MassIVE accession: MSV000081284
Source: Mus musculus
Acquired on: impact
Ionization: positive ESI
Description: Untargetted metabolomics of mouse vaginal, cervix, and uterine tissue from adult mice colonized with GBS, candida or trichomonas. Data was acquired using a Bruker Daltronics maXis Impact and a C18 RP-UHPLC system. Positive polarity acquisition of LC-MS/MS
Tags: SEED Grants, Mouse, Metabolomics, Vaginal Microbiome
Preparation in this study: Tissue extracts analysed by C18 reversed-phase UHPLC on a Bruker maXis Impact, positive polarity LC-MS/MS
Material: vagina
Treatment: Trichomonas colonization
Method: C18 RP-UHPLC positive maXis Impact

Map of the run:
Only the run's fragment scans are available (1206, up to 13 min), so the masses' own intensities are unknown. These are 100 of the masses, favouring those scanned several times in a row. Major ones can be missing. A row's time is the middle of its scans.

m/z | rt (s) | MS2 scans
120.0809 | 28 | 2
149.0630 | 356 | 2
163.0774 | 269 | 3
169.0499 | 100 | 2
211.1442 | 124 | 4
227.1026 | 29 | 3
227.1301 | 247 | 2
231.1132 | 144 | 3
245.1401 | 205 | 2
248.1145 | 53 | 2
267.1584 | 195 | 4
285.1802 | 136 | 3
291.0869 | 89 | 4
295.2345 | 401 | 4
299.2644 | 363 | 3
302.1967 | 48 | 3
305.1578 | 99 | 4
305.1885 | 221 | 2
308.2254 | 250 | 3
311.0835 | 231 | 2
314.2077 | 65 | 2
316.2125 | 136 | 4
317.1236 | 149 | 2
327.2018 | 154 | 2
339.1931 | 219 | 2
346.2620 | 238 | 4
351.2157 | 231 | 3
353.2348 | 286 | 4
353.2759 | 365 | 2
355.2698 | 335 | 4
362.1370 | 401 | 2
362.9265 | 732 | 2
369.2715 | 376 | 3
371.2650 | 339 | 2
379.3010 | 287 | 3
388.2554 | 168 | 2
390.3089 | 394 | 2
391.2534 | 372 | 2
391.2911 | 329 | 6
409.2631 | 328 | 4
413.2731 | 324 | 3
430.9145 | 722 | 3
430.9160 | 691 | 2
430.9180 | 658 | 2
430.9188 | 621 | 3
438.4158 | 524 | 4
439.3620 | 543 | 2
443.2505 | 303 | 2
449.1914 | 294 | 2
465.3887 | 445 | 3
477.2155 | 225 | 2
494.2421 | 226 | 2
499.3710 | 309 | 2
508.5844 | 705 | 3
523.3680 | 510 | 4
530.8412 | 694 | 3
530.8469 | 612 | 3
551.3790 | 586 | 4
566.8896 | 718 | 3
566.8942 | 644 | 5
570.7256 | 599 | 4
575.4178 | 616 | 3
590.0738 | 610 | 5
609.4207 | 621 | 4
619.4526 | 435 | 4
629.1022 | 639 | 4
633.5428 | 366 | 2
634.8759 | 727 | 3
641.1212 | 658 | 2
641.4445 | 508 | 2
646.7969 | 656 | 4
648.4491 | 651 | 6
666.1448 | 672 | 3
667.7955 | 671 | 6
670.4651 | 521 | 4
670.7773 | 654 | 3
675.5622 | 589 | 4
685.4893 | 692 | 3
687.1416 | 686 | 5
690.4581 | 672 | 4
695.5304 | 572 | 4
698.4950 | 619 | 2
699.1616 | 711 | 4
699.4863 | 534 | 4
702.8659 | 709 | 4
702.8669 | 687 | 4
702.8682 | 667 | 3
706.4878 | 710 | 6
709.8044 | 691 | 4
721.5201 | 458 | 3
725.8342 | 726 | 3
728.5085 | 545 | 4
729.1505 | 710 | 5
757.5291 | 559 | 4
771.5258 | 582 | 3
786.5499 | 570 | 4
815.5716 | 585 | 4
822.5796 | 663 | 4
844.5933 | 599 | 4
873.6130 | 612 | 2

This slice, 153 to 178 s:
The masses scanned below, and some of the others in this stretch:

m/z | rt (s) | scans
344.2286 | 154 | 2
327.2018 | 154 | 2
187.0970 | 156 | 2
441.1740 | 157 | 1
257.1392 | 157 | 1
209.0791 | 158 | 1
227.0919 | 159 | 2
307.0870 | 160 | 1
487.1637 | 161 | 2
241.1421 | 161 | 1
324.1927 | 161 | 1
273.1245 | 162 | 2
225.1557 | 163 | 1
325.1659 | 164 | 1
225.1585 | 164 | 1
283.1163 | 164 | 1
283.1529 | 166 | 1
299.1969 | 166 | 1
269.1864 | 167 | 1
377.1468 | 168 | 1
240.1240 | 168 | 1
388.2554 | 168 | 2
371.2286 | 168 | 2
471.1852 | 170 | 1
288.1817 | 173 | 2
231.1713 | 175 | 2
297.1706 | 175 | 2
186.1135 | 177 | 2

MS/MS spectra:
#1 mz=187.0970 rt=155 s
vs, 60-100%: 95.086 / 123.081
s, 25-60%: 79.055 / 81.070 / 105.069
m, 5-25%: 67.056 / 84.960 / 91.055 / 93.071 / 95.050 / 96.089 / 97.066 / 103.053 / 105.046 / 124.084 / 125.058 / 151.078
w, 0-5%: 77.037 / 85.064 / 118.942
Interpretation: Likely formula C9H14O4 ([M+H]+, ion C9H15O4+).
Peak assignments: 79.055 = C6H7+ (C3H8O4 lost); 81.070 = C6H9+ (C3H6O4 lost); 85.064 = C5H9O+ (C4H6O3 lost); 91.055 = C7H7+; 93.071 = C7H9+ (C2H6O4 lost); 95.050 = C6H7O+ (C3H8O3 lost); 95.086 = C7H11+ (C2H4O4 lost); 97.066 = C6H9O+ (C3H6O3 lost); 105.069 = C8H9+; 123.081 = C8H11O+ (CH2O2 + H2O lost)

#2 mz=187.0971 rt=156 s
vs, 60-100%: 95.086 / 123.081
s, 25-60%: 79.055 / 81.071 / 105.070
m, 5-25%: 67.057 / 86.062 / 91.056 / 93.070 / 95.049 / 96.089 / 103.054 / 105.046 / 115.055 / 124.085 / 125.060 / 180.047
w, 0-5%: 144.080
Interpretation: Likely formula C9H14O4 ([M+H]+, ion C9H15O4+).
Peak assignments: 79.055 = C6H7+ (C3H8O4 lost); 81.071 = C6H9+ (C3H6O4 lost); 93.070 = C7H9+ (C2H6O4 lost); 95.049 = C6H7O+ (C3H8O3 lost); 95.086 = C7H11+ (C2H4O4 lost); 103.054 = C8H7+; 105.070 = C8H9+; 115.055 = C9H7+; 123.081 = C8H11O+ (CH2O2 + H2O lost); 125.060 = C7H9O2+ (C2H6O2 lost)

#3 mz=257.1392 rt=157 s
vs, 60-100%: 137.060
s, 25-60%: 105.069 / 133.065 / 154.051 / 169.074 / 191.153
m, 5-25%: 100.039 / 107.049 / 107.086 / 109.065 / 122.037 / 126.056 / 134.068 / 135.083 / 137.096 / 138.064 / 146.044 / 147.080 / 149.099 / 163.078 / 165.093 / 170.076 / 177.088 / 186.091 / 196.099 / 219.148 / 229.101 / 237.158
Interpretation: Likely formula C13H20O5 ([M+H]+, ion C13H21O5+). Some main peaks are unassigned, so the spectrum may be mixed.

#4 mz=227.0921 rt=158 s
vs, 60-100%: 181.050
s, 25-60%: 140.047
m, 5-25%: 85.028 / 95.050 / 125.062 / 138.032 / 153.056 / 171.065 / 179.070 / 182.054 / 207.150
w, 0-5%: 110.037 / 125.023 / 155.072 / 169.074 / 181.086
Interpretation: Likely formula C11H14O5 ([M+H]+, ion C11H15O5+). Likely class: Organooxygen compounds.
Peak assignments: 85.028 = C4H5O2+ (C7H10O3 lost); 95.050 = C6H7O+ (C5H8O4 lost); 125.023 = C6H5O3+ (C5H10O2 lost); 140.047 = C7H8O3+•; 153.056 = C8H9O3+ (C3H6O2 lost); 171.065 = C8H11O4+ (C3H4O lost); 179.070 = C10H11O3+ (CH4O2 lost); 181.050 = C9H9O4+ (C2H6O lost); 181.086 = C10H13O3+ (CH2O2 lost)
Ranked candidates for C11H14O5 [M+H]+: COc1cc(C(=O)CCO)cc(OC)c1O: 49%; 3-hydroxy-1-(3-hydroxy-4,5-dimethoxyphenyl)propan-1-one, COc1cc(C(=O)CCO)cc(O)c1OC: 4%; not listed: 47%

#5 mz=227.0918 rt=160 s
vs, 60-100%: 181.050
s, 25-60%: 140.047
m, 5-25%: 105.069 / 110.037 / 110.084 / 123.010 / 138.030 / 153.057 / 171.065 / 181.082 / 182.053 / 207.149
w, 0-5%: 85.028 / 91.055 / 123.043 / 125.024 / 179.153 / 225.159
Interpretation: Likely formula C11H14O5 ([M+H]+, ion C11H15O5+). The call may need more than this one scan.
Peak assignments: 85.028 = C4H5O2+ (C7H10O3 lost); 91.055 = C7H7+ (C4H8O5 lost); 105.069 = C8H9+ (C3H6O5 lost); 125.024 = C6H5O3+ (C5H10O2 lost); 140.047 = C7H8O3+•; 171.065 = C8H11O4+ (C3H4O lost); 181.050 = C9H9O4+ (C2H6O lost)
Ranked candidates for C11H14O5 [M+H]+: COc1cc(C(=O)CCO)cc(OC)c1O: 35%; 3-hydroxy-1-(3-hydroxy-4,5-dimethoxyphenyl)propan-1-one, COc1cc(C(=O)CCO)cc(O)c1OC: 3%; not listed: 62%

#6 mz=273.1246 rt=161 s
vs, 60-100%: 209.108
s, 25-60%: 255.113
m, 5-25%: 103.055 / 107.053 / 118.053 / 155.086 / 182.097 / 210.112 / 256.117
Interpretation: Likely formula C15H16N2O3 ([M+H]+, ion C15H17N2O3+). Likely class: Carboxylic acids and derivatives.
Peak assignments: 103.055 = C8H7+ (C7H10N2O3 lost); 118.053 = C7H6N2+•; 155.086 = C12H11+ (C3H6N2O3 lost); 182.097 = C13H12N+ (C2H5NO3 lost); 209.108 = C14H13N2+ (CH2O2 + H2O lost); 255.113 = C15H15N2O2+ (H2O lost)

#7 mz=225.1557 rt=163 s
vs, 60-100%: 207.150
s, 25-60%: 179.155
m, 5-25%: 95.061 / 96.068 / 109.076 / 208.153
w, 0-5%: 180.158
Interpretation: Not annotated.

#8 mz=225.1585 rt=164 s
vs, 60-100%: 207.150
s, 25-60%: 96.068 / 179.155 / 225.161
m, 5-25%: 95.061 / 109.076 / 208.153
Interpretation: Fragments with one fitting formula: 109.076 C6H9N2+, 95.061 C5H7N2+.

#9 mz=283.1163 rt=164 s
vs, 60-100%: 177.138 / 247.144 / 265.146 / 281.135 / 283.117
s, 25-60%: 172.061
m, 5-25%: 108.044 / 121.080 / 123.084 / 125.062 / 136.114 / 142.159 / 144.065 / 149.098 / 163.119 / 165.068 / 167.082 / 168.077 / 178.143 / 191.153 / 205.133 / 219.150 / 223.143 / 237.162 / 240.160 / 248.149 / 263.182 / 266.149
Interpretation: Fragments with one fitting formula: 168.077 C7H10N3O2+, 167.082 C8H11N2O2+.

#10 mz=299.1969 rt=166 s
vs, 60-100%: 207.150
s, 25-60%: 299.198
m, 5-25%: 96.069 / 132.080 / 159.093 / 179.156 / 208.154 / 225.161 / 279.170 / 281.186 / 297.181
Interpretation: Tentative composition C15H27N2O4+.
Peak assignments: 159.093 = C10H11N2+; 207.150 = C12H19N2O+ (C3H8O3 lost); 225.161 = C12H21N2O2+ (C3H6O2 lost); 281.186 = C15H25N2O3+ (H2O lost); 299.198 = C15H27N2O4+ (precursor)

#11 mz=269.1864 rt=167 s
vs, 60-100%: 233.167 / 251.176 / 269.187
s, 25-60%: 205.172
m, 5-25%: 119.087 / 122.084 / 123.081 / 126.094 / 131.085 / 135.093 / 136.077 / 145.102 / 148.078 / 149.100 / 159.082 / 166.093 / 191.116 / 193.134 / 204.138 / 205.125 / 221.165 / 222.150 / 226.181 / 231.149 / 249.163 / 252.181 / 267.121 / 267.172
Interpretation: Precursor loses H2O to 251.176, HNCO to 226.181. Fragments with one fitting formula: 145.102 C11H13+, 136.077 C8H10NO+, 131.085 C10H11+, 123.081 C8H11O+.

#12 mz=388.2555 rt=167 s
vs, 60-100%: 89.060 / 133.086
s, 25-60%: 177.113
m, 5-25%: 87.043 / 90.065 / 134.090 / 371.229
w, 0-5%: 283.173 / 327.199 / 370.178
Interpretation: Likely Octaethylene glycol, OCCOCCOCCOCCOCCOCCOCCOCCO (C16H34O9, [M+NH4]+). Likely class: Organooxygen compounds.
Peak assignments: 87.043 = C4H7O2+; 89.060 = C4H9O2+ (piece *CCOCCO); 133.086 = C6H13O3+ (piece *CCOCCOCCO); 177.113 = C8H17O4+ (piece *CCOCCOCCOCCO); 371.229 = C16H35O9+ (NH3 lost)
Ranked candidates for C16H34O9 [M+NH4]+: Octaethylene glycol, OCCOCCOCCOCCOCCOCCOCCOCCO: 87%; not listed: 13%

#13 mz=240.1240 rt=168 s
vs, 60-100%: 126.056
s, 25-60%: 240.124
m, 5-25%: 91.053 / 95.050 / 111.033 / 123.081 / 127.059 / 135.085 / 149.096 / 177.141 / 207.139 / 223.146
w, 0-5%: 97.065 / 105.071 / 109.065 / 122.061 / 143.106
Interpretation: Tentative composition C12H18NO4+.
Peak assignments: 97.065 = C6H9O+ (C6H9NO3 lost); 109.065 = C7H9O+ (C5H9NO3 lost); 122.061 = C7H8NO+ (C5H10O3 lost); 123.081 = C8H11O+ (C4H7NO3 lost); 126.056 = C6H8NO2+ (C6H10O2 lost); 143.106 = C8H15O2+ (C4H3NO2 lost); 149.096 = C10H13O+ (C2H5NO3 lost); 240.124 = C12H18NO4+ (precursor)

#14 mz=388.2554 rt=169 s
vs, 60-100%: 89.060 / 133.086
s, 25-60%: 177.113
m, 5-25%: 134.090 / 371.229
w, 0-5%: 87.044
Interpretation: Likely Octaethylene glycol, OCCOCCOCCOCCOCCOCCOCCOCCO (C16H34O9, [M+NH4]+). Likely class: Organooxygen compounds.
Peak assignments: 87.044 = C4H7O2+; 89.060 = C4H9O2+ (piece *CCOCCO); 133.086 = C6H13O3+ (piece *CCOCCOCCO); 177.113 = C8H17O4+ (piece *CCOCCOCCOCCO); 371.229 = C16H35O9+ (NH3 lost)
Ranked candidates for C16H34O9 [M+NH4]+: Octaethylene glycol, OCCOCCOCCOCCOCCOCCOCCOCCO: 90%; not listed: 10%

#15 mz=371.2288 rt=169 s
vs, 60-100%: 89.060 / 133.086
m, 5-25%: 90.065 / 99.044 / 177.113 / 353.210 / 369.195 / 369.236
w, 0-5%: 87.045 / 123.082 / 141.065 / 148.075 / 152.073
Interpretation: Comes out with scan 12, and together they fit one molecule, C16H34O9, as [M+NH4]+ there and [M+H]+ here. Tentatively Octaethylene glycol, OCCOCCOCCOCCOCCOCCOCCOCCO (C16H34O9, [M+H]+). This ion alone may not settle the call.
Peak assignments: 87.045 = C4H7O2+; 89.060 = C4H9O2+; 99.044 = C5H7O2+; 133.086 = C6H13O3+

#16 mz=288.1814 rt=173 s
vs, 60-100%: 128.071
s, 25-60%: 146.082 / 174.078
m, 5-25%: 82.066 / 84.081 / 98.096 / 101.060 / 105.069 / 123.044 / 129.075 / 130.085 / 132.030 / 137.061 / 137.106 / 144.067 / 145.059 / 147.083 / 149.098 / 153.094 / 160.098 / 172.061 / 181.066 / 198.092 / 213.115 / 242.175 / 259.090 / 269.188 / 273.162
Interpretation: Likely formula C14H25NO5 ([M+H]+, ion C14H26NO5+).
Peak assignments: 82.066 = C5H8N+; 84.081 = C5H10N+; 98.096 = C6H12N+ (C8H14O5 lost); 101.060 = C5H9O2+ (C9H17NO3 lost); 105.069 = C8H9+; 123.044 = C7H7O2+; 128.071 = C6H10NO2+ (C8H16O3 lost); 132.030 = C4H6NO4+ (C10H20O lost); 137.061 = C8H9O2+; 172.061 = C7H10NO4+ (C7H16O lost); 242.175 = C13H24NO3+ (CH2O2 lost)

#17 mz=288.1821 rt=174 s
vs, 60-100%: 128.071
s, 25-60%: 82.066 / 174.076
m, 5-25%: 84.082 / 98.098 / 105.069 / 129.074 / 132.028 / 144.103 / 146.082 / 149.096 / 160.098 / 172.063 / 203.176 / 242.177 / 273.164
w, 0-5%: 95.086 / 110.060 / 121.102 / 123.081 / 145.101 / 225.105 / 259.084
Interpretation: Likely formula C14H25NO5 ([M+H]+, ion C14H26NO5+). This scan alone may not settle the call.
Peak assignments: 82.066 = C5H8N+; 84.082 = C5H10N+; 95.086 = C7H11+ (C7H15NO5 lost); 110.060 = C6H8NO+ (C8H18O4 lost); 121.102 = C9H13+ (C5H13NO5 lost); 123.081 = C8H11O+ (C6H15NO4 lost); 128.071 = C6H10NO2+ (C8H16O3 lost); 144.103 = C7H14NO2+ (C7H12O3 lost); 145.101 = C11H13+; 146.082 = C6H12NO3+ (C8H14O2 lost); 149.096 = C10H13O+; 174.076 = C7H12NO4+ (C7H14O lost)

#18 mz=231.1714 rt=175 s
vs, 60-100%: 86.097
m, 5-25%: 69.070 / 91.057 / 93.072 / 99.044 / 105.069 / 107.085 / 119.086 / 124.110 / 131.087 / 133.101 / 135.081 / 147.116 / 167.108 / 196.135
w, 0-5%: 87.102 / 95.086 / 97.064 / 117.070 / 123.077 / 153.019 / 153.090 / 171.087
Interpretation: Likely formula C11H22N2O3 ([M+H]+, ion C11H23N2O3+). Likely class: Carboxylic acids and derivatives.
Peak assignments: 69.070 = C5H9+ (C6H14N2O3 lost); 86.097 = C5H12N+ (C6H11NO3 lost); 95.086 = C7H11+ (C4H12N2O3 lost); 99.044 = C5H7O2+ (C6H16N2O lost); 107.085 = C8H11+; 117.070 = C9H9+; 119.086 = C9H11+; 123.077 = C3H11N2O3+ (C8H12 lost); 133.101 = C10H13+; 135.081 = C9H11O+

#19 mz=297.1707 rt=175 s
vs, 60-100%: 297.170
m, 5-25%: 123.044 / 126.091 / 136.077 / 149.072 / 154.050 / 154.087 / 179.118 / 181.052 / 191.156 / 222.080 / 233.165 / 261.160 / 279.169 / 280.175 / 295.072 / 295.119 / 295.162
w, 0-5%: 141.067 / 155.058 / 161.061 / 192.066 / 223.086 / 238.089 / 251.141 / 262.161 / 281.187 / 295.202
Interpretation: Fragments with one fitting formula: 136.077 C8H10NO+.

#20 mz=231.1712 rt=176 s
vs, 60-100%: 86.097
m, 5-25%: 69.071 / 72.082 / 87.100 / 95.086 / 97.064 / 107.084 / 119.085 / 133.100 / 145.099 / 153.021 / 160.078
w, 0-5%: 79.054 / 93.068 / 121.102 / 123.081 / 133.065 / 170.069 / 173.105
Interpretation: Likely formula C11H22N2O3 ([M+H]+, ion C11H23N2O3+). Likely class: Carboxylic acids and derivatives.
Peak assignments: 69.071 = C5H9+ (C6H14N2O3 lost); 79.054 = C6H7+; 86.097 = C5H12N+ (C6H11NO3 lost); 95.086 = C7H11+ (C4H12N2O3 lost); 97.064 = C6H9O+ (C5H14N2O2 lost); 119.085 = C9H11+; 121.102 = C9H13+; 123.081 = C8H11O+; 133.100 = C10H13+
Ranked candidates for C11H22N2O3 [M+H]+: H-Ile-Val-OH, CCC(C)C(N)C(=O)NC(C(=O)O)C(C)C: 8%; Leucylvaline, CC(C)CC(N)C(=O)NC(C(=O)O)C(C)C: 7%; not listed: 85%

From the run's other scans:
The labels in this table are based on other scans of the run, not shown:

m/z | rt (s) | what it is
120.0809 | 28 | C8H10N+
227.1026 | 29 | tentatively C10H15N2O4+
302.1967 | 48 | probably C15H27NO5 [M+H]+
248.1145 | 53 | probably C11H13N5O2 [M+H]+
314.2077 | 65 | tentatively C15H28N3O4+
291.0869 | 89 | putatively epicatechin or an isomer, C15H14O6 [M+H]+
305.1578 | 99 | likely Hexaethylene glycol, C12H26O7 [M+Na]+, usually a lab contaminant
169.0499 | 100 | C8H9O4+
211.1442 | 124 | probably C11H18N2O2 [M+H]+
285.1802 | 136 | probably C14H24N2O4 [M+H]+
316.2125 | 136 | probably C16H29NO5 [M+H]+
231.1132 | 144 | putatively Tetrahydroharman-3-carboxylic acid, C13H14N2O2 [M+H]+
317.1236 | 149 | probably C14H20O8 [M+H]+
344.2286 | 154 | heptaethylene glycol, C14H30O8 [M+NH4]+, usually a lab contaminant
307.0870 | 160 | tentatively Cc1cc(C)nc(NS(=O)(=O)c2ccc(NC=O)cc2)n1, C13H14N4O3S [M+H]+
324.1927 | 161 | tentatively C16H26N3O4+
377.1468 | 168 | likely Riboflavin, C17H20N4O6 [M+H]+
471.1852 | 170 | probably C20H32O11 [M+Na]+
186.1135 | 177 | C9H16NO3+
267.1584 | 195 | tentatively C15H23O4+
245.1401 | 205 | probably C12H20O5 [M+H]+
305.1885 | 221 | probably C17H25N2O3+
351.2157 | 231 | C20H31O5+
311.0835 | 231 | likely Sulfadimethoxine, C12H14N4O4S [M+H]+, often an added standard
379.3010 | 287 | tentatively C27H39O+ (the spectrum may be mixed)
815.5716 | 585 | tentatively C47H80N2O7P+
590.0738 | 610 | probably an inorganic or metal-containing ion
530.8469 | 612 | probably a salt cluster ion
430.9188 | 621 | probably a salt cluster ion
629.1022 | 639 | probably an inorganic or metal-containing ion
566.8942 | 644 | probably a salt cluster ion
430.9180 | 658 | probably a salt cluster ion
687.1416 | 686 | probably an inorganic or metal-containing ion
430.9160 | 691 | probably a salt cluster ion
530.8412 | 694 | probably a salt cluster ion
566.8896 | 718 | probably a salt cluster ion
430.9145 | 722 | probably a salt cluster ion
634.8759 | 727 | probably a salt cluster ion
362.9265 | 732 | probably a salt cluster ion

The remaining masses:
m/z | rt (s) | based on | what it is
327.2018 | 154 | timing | probably [M+H]+ of the molecule that gives 344.2286 (heptaethylene glycol), usually a lab contaminant
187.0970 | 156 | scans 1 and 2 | probably C9H14O4 [M+H]+
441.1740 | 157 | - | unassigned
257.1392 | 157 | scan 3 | probably C13H20O5 [M+H]+ (the spectrum may be mixed)
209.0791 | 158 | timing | probably [M+Na]+ of the molecule that gives 187.0970 (C9H14O4)
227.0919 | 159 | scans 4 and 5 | probably C11H14O5 [M+H]+
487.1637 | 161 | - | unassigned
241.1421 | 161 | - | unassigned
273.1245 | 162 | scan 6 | probably C15H16N2O3 [M+H]+
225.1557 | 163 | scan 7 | unassigned
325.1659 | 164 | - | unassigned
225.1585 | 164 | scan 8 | unassigned
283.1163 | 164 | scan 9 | unassigned
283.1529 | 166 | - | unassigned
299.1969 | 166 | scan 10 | tentatively C15H27N2O4+
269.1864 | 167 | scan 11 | unassigned
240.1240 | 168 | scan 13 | tentatively C12H18NO4+
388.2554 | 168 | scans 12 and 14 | likely Octaethylene glycol, C16H34O9 [M+NH4]+, usually a lab contaminant
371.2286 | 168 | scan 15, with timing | probably [M+H]+ of the molecule that gives 388.2554 (likely Octaethylene glycol), usually a lab contaminant
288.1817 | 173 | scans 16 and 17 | probably C14H25NO5 [M+H]+
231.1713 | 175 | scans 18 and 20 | probably C11H22N2O3 [M+H]+
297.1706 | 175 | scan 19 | unassigned
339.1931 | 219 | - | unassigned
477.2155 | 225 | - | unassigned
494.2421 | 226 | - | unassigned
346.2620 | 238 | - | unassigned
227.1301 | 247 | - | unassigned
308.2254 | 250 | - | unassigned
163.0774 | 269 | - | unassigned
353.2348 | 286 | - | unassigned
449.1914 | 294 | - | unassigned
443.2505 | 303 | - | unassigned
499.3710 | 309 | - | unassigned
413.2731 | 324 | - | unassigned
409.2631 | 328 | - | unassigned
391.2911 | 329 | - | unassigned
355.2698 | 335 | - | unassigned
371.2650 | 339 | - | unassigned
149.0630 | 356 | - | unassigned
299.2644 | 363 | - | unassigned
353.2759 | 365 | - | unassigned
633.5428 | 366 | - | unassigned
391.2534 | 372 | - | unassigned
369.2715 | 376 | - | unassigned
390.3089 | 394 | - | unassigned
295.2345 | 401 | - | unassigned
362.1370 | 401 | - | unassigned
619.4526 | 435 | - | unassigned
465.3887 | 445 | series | probably an ethoxylated polymer, in a series 44.026 Da apart in neutral mass
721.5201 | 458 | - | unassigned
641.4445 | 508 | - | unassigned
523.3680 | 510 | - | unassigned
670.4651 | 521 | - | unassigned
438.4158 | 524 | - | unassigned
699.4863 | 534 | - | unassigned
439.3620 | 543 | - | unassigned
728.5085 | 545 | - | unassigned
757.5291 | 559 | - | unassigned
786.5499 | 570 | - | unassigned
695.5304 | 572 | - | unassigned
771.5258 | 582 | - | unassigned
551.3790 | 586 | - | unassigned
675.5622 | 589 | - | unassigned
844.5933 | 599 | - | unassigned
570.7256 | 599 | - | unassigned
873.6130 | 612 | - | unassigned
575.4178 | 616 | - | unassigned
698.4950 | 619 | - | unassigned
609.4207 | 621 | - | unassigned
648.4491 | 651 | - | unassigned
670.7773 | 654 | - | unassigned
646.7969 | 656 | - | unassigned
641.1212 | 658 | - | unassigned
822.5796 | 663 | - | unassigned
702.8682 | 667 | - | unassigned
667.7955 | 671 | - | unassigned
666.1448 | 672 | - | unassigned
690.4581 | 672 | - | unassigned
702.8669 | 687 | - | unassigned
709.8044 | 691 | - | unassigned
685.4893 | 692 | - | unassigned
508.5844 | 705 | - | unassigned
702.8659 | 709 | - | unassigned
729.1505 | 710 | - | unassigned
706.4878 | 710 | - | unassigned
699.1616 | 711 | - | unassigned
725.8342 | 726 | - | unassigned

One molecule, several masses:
- At 154 s, 2 masses probably come from one molecule, heptaethylene glycol (C14H30O8), usually a lab contaminant: 344.2286 [M+NH4]+ and 327.2018 [M+H]+.
- At 156 s, 2 masses probably come from one molecule, C9H14O4: 187.0970 [M+H]+ and 209.0791 [M+Na]+.
- At 168 s, 2 masses probably come from one molecule, likely Octaethylene glycol (C16H34O9), usually a lab contaminant: 388.2554 [M+NH4]+ and 371.2286 [M+H]+.